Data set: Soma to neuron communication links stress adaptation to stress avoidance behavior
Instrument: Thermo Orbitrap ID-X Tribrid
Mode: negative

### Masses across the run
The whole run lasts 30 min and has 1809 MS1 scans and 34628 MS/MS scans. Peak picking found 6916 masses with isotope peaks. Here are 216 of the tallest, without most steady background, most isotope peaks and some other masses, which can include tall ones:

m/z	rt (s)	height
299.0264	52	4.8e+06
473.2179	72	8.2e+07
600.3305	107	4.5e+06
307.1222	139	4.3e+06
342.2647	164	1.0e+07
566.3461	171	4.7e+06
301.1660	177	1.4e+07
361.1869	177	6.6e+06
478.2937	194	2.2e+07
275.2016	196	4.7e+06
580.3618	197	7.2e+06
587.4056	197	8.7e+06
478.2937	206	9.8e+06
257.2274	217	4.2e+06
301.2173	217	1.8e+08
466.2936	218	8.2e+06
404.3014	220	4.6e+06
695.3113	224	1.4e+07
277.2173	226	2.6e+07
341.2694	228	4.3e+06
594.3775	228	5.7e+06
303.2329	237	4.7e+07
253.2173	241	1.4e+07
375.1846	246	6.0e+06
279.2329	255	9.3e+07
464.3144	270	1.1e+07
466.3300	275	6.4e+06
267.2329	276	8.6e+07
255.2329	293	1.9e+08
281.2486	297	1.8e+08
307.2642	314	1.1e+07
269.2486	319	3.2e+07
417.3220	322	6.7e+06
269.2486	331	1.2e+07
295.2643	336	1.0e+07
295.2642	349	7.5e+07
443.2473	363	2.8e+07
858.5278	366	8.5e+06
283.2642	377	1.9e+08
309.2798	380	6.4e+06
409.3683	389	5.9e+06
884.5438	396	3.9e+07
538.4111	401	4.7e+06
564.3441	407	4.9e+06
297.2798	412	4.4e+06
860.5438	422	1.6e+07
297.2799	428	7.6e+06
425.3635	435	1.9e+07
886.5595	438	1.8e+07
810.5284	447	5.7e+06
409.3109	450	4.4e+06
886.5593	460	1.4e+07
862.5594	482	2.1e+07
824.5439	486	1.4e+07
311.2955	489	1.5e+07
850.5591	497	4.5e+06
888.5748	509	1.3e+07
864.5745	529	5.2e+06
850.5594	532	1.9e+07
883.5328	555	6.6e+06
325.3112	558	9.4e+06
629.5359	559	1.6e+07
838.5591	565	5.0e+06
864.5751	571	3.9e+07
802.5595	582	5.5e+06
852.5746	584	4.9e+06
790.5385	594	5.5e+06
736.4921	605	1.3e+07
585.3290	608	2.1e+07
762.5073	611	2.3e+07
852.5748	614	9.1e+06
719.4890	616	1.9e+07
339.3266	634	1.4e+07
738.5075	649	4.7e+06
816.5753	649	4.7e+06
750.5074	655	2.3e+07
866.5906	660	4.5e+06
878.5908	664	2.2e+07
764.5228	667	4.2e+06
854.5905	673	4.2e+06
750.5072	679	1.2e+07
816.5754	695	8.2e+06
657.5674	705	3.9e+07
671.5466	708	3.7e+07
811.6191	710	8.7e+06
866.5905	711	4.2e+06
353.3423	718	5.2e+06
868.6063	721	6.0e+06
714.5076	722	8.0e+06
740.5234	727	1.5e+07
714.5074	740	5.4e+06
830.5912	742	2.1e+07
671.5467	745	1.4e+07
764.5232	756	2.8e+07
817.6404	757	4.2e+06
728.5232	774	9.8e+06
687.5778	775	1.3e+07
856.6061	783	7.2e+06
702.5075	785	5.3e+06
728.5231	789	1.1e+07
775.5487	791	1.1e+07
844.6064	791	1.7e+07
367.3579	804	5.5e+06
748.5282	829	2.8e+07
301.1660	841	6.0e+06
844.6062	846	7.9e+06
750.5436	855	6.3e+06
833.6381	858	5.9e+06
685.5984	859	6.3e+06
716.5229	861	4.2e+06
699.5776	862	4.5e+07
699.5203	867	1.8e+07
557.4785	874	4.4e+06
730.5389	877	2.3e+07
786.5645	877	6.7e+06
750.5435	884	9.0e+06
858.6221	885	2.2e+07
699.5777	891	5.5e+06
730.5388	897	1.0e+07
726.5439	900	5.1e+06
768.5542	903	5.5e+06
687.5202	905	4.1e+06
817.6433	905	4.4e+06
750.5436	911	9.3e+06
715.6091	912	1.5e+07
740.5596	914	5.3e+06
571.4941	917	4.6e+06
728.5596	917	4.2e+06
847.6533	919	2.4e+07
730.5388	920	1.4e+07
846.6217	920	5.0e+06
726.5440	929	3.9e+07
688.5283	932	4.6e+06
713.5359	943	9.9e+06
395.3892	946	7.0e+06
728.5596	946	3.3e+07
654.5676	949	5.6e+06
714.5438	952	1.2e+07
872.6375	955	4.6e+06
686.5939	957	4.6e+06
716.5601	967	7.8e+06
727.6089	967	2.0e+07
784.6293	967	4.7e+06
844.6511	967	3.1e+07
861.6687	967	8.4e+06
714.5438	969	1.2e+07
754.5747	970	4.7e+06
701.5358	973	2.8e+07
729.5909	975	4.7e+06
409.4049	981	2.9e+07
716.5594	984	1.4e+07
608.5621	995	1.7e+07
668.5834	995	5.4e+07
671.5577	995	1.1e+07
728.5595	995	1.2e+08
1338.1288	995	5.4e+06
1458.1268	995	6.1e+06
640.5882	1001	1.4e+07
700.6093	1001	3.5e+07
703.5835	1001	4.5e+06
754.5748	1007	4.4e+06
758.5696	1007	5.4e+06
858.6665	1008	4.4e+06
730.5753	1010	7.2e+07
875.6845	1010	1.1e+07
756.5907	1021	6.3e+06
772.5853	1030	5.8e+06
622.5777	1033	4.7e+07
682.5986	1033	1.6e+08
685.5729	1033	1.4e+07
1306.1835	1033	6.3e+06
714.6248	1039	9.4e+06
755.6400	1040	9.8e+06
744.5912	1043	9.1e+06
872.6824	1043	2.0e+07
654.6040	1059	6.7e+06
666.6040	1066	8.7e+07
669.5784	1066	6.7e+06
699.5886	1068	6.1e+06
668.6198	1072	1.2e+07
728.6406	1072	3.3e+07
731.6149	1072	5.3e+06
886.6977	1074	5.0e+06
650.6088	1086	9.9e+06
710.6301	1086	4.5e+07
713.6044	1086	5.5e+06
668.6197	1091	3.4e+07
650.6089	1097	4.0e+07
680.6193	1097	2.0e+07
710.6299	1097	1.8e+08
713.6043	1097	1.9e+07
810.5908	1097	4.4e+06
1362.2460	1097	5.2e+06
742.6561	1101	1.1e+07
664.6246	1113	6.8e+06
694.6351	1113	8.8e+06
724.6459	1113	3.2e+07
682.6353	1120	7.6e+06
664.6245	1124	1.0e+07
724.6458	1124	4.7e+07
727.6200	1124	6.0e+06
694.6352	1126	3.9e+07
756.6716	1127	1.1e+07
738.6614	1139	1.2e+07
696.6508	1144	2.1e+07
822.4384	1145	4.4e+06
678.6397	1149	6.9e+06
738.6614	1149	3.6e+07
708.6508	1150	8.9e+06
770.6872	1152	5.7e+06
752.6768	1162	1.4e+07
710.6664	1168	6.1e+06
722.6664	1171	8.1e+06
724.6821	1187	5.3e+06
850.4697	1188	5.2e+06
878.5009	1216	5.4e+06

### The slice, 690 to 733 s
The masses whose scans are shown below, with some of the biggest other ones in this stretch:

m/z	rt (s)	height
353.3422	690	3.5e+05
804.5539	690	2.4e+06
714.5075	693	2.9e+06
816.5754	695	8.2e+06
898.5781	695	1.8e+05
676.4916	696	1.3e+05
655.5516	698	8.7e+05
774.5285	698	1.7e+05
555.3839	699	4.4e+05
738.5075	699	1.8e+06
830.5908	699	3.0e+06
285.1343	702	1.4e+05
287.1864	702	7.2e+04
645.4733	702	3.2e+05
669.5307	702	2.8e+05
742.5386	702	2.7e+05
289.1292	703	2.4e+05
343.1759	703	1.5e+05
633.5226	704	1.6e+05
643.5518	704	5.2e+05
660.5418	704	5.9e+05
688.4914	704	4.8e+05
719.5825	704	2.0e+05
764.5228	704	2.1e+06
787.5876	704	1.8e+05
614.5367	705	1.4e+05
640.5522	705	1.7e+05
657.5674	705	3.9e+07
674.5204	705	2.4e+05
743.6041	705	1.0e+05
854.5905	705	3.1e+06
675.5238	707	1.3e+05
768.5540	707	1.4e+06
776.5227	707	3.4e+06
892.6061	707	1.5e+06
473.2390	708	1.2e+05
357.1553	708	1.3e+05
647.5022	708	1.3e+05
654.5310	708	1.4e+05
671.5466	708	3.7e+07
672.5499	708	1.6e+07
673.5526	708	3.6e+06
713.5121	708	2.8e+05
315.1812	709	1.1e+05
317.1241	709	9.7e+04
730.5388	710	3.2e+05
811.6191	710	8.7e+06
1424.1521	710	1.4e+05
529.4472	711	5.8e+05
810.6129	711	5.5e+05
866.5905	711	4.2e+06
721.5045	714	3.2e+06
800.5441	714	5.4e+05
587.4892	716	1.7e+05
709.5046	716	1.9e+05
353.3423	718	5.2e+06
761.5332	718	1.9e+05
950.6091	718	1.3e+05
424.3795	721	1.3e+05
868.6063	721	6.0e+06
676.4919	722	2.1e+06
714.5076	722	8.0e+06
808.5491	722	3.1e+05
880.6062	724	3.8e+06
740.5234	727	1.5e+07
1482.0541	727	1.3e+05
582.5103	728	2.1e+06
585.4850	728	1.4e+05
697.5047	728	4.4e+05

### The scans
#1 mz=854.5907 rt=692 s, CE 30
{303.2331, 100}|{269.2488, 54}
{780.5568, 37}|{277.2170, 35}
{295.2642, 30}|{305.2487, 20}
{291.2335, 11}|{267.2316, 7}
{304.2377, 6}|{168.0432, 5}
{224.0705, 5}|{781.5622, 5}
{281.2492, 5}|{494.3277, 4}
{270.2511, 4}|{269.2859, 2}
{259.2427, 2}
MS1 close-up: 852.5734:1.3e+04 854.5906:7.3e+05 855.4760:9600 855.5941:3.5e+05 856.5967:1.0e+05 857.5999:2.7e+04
Fragments are those of a phosphatidylcholine. Mass fits PC 37:4, C45H82NO8P, as [M+CH3COO]-.
Peaks:
- m/z 168.0432 C4H11NO4P-
- m/z 269.2488 C17H33O2-
- m/z 277.2170 C18H29O2-
- m/z 281.2492 C18H33O2-
- m/z 291.2335 C19H31O2-
- m/z 295.2642 C19H35O2-
- m/z 303.2331 C20H31O2-
- m/z 305.2487 C20H33O2-
- m/z 780.5568 C44H79NO8P- (C3H6O2 lost)

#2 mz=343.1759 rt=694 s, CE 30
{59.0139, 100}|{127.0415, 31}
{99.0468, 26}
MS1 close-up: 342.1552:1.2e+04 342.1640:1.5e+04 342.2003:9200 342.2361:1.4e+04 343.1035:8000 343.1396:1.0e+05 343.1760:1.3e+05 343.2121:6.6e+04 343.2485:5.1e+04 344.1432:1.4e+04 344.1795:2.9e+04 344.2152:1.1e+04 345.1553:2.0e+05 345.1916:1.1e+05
Ion formula C17H27O7-; adduct and structure open.
Peaks:
- m/z 59.0139 C2H3O2-

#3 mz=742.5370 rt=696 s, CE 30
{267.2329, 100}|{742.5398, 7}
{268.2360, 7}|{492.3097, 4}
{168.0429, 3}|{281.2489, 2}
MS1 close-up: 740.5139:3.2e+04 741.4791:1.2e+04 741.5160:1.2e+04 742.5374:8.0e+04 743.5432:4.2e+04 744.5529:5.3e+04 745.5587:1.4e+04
C41H77NO8P-; most likely C41H78NO8P as [M-H]-. No structure assigned. Class: Glycerophospholipids.
Peaks:
- m/z 267.2329 C17H31O2-
- m/z 742.5398 precursor

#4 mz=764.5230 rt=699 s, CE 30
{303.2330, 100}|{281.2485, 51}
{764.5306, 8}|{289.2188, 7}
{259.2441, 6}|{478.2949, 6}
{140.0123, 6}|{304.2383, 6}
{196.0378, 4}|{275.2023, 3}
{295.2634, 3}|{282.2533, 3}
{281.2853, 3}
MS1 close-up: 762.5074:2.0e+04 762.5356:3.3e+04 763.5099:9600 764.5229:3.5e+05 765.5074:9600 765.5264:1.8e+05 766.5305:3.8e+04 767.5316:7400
Level 3: PE 18:1_20:4 | C43H76NO8P | [M-H]-.
Peaks:
- m/z 140.0123 C2H7NO4P-
- m/z 196.0378 C5H11NO5P-
- m/z 259.2441 C19H31-
- m/z 281.2485 C18H33O2-
- m/z 303.2330 C20H31O2-
- m/z 478.2949 C23H45NO7P-
- m/z 764.5306 precursor

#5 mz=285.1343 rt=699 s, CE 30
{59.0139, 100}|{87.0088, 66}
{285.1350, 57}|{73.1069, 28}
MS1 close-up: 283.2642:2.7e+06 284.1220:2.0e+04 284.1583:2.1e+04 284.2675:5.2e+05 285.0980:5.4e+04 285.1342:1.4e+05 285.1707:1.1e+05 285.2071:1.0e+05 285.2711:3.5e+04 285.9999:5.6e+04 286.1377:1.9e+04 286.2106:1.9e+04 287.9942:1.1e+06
Ion formula C14H21O6-; adduct and structure open.
Structure candidates for C14H22O6 [M-H]-, most likely first:
- 2-(3,7-dimethylocta-2,6-dienoxy)-3-hydroxybutanedioic acid, CC(C)=CCCC(C)=CCOC(C(=O)O)C(O)C(=O)O: 0.18
- not listed: 0.82
Peaks:
- m/z 59.0139 C2H3O2-
- m/z 87.0088 C3H3O3-
- m/z 285.1350 precursor

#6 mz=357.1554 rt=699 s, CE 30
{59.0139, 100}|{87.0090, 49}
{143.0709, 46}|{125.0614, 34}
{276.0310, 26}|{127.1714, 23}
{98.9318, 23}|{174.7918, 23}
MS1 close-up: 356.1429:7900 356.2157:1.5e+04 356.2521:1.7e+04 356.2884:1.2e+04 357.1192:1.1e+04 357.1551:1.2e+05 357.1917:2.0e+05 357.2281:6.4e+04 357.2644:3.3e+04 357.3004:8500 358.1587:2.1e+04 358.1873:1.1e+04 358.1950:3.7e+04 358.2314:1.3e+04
Ion formula C17H25O8-; adduct and structure open.
Peaks:
- m/z 59.0139 C2H3O2-
- m/z 87.0090 C3H3O3-
- m/z 125.0614 C7H9O2-
- m/z 143.0709 C7H11O3-

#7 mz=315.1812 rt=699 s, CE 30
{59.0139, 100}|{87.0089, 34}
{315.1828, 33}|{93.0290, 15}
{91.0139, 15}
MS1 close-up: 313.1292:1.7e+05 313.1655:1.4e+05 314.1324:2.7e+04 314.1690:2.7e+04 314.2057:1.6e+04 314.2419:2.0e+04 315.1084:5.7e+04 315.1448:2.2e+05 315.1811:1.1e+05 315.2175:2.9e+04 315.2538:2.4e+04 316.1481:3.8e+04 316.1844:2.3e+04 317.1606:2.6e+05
Ion formula C16H27O6-; adduct and structure open.
Peaks:
- m/z 59.0139 C2H3O2-
- m/z 87.0089 C3H3O3-
- m/z 315.1828 precursor

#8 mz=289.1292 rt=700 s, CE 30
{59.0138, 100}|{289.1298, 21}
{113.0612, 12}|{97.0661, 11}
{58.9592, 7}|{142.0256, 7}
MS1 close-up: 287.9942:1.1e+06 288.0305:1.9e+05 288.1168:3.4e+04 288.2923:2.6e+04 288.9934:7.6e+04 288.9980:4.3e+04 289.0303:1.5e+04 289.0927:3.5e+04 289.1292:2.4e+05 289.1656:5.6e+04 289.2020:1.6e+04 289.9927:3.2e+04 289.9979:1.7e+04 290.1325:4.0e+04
Ion formula C13H21O7-; adduct and structure open.
Peaks:
- m/z 59.0138 C2H3O2-
- m/z 97.0661 C6H9O-
- m/z 113.0612 C6H9O2-
- m/z 289.1298 precursor

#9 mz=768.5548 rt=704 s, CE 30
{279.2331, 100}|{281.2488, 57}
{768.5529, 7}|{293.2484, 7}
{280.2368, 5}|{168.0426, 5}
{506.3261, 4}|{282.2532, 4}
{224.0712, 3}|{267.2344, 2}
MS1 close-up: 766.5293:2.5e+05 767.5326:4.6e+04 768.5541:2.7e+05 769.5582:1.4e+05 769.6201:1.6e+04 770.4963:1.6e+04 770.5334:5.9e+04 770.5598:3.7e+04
Ion formula C43H79NO8P-; adduct and structure open. Class: Glycerophospholipids.
Peaks:
- m/z 168.0426 C4H11NO4P-
- m/z 279.2331 C18H31O2-
- m/z 281.2488 C18H33O2-
- m/z 293.2484 C19H33O2-
- m/z 768.5529 precursor

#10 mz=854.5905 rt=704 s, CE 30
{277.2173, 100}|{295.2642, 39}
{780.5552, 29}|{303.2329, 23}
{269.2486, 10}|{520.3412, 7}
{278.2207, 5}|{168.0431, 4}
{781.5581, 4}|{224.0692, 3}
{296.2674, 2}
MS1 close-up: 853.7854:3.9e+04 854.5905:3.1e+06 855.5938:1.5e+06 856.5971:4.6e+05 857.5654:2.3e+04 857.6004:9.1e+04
PC 18:3_19:1, C45H82NO8P, [M+CH3COO]-; phosphatidylcholine by its class-specific fragments.
Peaks:
- m/z 168.0431 C4H11NO4P-
- m/z 269.2486 C17H33O2-
- m/z 277.2173 C18H29O2-
- m/z 295.2642 C19H35O2-
- m/z 303.2329 C20H31O2-
- m/z 520.3412 C26H51NO7P-
- m/z 780.5552 C44H79NO8P- (C3H6O2 lost)

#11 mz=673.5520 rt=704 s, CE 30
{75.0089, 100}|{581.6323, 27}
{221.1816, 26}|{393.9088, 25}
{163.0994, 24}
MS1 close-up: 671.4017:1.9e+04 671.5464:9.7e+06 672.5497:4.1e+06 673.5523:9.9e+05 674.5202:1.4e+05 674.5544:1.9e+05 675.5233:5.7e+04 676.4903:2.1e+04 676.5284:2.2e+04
No annotation.

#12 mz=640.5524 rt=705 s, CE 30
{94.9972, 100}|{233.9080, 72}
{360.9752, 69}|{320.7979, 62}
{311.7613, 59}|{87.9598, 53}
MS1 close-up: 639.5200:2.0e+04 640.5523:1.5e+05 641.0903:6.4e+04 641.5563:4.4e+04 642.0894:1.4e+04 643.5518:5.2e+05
Reads as inorganic or metal-containing ion.

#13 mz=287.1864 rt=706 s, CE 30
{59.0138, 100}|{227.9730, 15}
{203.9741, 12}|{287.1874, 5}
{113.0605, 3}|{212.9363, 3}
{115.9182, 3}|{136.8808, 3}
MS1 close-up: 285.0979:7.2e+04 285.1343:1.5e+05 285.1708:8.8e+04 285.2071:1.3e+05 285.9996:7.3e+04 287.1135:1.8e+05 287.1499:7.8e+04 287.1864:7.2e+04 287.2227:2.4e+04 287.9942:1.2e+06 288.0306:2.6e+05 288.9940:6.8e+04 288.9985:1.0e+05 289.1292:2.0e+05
Ion formula C15H27O5-; adduct and structure open. This ion alone may not settle the call.
Peaks:
- m/z 59.0138 C2H3O2-
- m/z 287.1874 precursor

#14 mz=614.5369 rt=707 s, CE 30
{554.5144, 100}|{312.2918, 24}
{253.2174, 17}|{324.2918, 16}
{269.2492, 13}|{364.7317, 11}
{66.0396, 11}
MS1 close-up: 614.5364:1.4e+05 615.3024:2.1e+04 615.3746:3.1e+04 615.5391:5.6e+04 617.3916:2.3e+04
Lipid Cer 34:0;O3 (C34H69NO4, [M+CH3COO]-); chains and positions are not fixed.
Peaks:
- m/z 253.2174 C16H29O2-
- m/z 269.2492 C17H33O2-
- m/z 312.2918 C19H38NO2-
- m/z 324.2918 C20H38NO2-
- m/z 554.5144 C34H68NO4- (C2H4O2 lost)

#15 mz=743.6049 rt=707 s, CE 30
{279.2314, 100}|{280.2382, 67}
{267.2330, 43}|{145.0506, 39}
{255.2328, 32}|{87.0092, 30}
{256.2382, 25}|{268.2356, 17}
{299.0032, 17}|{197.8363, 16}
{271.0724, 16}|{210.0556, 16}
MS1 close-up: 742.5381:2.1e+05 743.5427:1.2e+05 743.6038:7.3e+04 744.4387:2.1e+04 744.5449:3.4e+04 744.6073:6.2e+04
Not annotated. The spectrum may be mixed.

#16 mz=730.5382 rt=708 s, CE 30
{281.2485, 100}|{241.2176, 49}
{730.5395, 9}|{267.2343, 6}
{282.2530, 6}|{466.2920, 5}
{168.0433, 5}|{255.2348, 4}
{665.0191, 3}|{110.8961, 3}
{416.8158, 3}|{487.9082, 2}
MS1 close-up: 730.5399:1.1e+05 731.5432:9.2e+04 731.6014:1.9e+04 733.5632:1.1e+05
C40H77NO8P-; most likely C40H78NO8P as [M-H]-. No structure assigned.
Structure candidates for C40H78NO8P [M-H]-, most likely first:
- PE-NMe2(18:1(11Z)/15:0), CCCCCCC=CCCCCCCCCCC(=O)OCC(COP(=O)(O)OCCN(C)C)OC(=O)CCCCCCCCCCCCCC: 0.23
- PE-NMe2(15:0/18:1(11Z)), CCCCCCC=CCCCCCCCCCC(=O)OC(COC(=O)CCCCCCCCCCCCCC)COP(=O)(O)OCCN(C)C: 0.19
- not listed: 0.58
Peaks:
- m/z 168.0433 C4H11NO4P-
- m/z 241.2176 C15H29O2-
- m/z 281.2485 C18H33O2-
- m/z 730.5395 precursor

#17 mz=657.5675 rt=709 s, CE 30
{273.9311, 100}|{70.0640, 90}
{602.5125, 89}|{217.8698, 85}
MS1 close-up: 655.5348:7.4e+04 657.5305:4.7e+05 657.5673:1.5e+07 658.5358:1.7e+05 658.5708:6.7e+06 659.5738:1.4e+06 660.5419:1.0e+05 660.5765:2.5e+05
Reads as inorganic or metal-containing ion.

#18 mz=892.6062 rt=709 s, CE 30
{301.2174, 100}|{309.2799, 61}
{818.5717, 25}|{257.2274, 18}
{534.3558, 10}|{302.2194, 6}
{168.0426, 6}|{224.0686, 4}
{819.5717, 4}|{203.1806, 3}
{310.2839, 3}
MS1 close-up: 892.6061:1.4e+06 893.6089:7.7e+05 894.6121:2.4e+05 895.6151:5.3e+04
Level 3: PC 20:1_20:5 | C48H84NO8P | [M+CH3COO]-.
Peaks:
- m/z 168.0426 C4H11NO4P-
- m/z 224.0686 C7H15NO5P-
- m/z 257.2274 C19H29-
- m/z 301.2174 C20H29O2-
- m/z 309.2799 C20H37O2-
- m/z 534.3558 C27H53NO7P-
- m/z 818.5717 C47H81NO8P- (C3H6O2 lost)

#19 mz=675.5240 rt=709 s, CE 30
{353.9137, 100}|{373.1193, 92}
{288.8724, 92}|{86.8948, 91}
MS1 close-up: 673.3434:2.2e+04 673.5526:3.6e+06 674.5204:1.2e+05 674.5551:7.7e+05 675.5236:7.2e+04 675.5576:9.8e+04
Reads as inorganic or metal-containing ion. The spectrum may be mixed.

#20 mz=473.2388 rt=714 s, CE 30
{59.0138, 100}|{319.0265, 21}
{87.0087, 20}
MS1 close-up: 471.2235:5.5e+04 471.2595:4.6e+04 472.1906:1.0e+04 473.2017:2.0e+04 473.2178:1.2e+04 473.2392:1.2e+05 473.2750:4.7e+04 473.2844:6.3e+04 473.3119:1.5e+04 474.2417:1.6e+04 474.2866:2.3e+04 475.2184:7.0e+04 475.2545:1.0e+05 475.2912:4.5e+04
Ion formula probably C23H37O10-. A better scan would help confirm this. The spectrum may be mixed.
Peaks:
- m/z 59.0138 C2H3O2-
- m/z 87.0087 C3H3O3-

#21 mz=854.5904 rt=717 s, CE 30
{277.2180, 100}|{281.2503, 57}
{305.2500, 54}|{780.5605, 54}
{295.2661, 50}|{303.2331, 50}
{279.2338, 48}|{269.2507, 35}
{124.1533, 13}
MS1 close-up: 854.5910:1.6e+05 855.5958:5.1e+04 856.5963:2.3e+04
C47H85NO10P-; most likely C45H82NO8P as [M+CH3COO]-. No structure assigned.

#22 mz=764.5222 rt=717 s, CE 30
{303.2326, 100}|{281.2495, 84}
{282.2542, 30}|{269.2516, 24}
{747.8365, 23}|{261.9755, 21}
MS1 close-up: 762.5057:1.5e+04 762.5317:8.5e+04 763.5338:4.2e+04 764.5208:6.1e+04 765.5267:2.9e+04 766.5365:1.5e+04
C43H75NO8P-; most likely C43H76NO8P as [M-H]-. No structure assigned. Class: Glycerophospholipids.
Peaks:
- m/z 261.9755 C7H5NO8P-
- m/z 281.2495 C18H33O2-
- m/z 303.2326 C20H31O2-

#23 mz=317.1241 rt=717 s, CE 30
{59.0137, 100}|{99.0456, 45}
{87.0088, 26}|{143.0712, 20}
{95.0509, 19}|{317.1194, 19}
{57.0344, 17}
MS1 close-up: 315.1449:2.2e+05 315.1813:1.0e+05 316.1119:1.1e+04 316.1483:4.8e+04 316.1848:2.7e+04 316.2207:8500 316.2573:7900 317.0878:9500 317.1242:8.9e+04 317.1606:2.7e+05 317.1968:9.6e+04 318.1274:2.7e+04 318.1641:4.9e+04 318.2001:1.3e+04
Ion formula C14H21O8-; adduct and structure open. A better scan would help confirm this. The spectrum may be mixed.
Peaks:
- m/z 57.0344 C3H5O-
- m/z 59.0137 C2H3O2-
- m/z 87.0088 C3H3O3-
- m/z 95.0509 C6H7O-
- m/z 99.0456 C5H7O2-
- m/z 143.0712 C7H11O3-

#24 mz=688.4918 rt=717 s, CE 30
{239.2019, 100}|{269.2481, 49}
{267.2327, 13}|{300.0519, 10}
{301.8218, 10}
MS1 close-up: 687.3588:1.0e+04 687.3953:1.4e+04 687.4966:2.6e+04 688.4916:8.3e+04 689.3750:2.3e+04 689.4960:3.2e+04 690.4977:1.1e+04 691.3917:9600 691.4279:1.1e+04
Likely the lipid PE 32:1 (C37H72NO8P, [M-H]-).
Peaks:
- m/z 239.2019 C15H27O2-
- m/z 267.2327 C17H31O2-
- m/z 269.2481 C17H33O2-

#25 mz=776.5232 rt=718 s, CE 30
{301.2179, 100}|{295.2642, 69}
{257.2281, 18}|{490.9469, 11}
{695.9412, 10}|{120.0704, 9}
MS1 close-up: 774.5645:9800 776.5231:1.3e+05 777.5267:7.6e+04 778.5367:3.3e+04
Ion formula probably C44H75NO8P-.
Peaks:
- m/z 257.2281 C19H29-
- m/z 295.2642 C19H35O2-
- m/z 301.2179 C20H29O2-

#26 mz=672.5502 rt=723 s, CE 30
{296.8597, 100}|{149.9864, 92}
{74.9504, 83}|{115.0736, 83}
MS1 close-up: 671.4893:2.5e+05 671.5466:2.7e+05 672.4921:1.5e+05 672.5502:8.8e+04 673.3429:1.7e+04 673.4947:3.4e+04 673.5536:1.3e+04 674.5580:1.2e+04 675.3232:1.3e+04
Reads as inorganic or metal-containing ion. The spectrum may be mixed.

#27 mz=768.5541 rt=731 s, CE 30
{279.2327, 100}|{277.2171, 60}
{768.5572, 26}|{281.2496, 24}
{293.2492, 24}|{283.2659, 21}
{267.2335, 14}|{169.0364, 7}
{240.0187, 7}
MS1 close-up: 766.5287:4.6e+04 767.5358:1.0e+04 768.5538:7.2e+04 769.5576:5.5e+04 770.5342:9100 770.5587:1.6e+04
Lipid PE 38:3 (C43H80NO8P, [M-H]-); chains and positions are not fixed. A better scan would help confirm this.
Peaks:
- m/z 267.2335 C17H31O2-
- m/z 277.2171 C18H29O2-
- m/z 279.2327 C18H31O2-
- m/z 281.2496 C18H33O2-
- m/z 293.2492 C19H33O2-
- m/z 768.5572 precursor

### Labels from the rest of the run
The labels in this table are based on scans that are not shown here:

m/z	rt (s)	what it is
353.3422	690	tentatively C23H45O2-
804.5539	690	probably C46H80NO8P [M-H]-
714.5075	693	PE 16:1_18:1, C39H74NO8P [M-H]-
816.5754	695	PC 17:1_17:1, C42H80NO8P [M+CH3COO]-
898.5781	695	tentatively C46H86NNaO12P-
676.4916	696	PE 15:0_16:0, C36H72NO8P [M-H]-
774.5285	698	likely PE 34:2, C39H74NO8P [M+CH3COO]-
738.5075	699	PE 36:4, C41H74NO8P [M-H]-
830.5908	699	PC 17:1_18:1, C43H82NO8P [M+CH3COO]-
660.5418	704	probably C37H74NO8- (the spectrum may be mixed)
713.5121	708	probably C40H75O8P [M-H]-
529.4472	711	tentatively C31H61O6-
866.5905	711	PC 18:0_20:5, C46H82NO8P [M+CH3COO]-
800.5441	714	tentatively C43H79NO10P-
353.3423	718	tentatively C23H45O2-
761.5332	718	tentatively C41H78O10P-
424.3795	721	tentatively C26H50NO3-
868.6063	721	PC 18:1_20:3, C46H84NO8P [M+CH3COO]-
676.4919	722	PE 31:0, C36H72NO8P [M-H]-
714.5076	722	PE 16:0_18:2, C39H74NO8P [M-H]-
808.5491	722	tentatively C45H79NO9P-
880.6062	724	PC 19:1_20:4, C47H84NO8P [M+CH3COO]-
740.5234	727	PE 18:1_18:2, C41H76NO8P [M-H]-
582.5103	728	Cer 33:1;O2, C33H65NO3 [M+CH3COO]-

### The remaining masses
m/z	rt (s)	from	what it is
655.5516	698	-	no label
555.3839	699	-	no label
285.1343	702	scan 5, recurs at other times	C14H21O6- (perhaps background, or a peak's tail)
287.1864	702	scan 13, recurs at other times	probably C15H27O5- (perhaps background, or a peak's tail)
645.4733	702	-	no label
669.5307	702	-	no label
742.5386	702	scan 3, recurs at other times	probably C41H78NO8P [M-H]- (perhaps background, or a peak's tail)
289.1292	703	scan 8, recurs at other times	C13H21O7- (perhaps background, or a peak's tail)
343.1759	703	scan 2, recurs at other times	C17H27O7- (perhaps background, or a peak's tail)
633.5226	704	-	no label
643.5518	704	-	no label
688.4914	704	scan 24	likely PE 32:1, C37H72NO8P [M-H]-
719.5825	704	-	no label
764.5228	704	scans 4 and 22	PE 18:1_20:4, C43H76NO8P [M-H]-
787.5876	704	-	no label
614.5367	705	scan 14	Cer 34:0;O3, C34H69NO4 [M+CH3COO]-
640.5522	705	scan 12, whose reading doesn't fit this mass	no label
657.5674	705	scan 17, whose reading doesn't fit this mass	no label
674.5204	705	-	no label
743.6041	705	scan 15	no label
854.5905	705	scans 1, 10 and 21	PC 37:4, C45H82NO8P [M+CH3COO]-
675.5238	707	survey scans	probably an isotope peak of 674.5204
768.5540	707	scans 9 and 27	likely PE 38:3, C43H80NO8P [M-H]-
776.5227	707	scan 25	tentatively C44H75NO8P-
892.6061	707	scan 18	PC 20:1_20:5, C48H84NO8P [M+CH3COO]-
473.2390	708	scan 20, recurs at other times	tentatively C23H37O10- (the spectrum may be mixed) (perhaps background, or a peak's tail)
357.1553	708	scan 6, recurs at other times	C17H25O8- (perhaps background, or a peak's tail)
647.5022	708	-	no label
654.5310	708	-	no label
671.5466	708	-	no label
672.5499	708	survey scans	probably an isotope peak of 671.5466
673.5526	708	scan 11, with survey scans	probably an isotope peak of 671.5466
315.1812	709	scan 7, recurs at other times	C16H27O6- (perhaps background, or a peak's tail)
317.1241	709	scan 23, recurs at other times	probably C14H21O8- (the spectrum may be mixed) (perhaps background, or a peak's tail)
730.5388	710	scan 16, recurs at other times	probably C40H78NO8P [M-H]- (perhaps background, or a peak's tail)
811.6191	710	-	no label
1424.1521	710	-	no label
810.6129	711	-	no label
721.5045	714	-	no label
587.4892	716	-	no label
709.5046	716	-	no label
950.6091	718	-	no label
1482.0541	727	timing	probably [2M-H]- of the molecule that gives 740.5234 (PE 18:1_18:2)
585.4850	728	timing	probably [M+NO3]- of the molecule that gives 582.5103 (Cer 33:1;O2)
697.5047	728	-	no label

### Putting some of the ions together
- At 727 s, 2 masses probably come from one molecule, PE 18:1_18:2 (C41H76NO8P): 740.5234 [M-H]- and 1482.0541 [2M-H]-.
- At 728 s, 2 masses probably come from one molecule, Cer 33:1;O2 (C33H65NO3): 582.5103 [M+CH3COO]- and 585.4850 [M+NO3]-.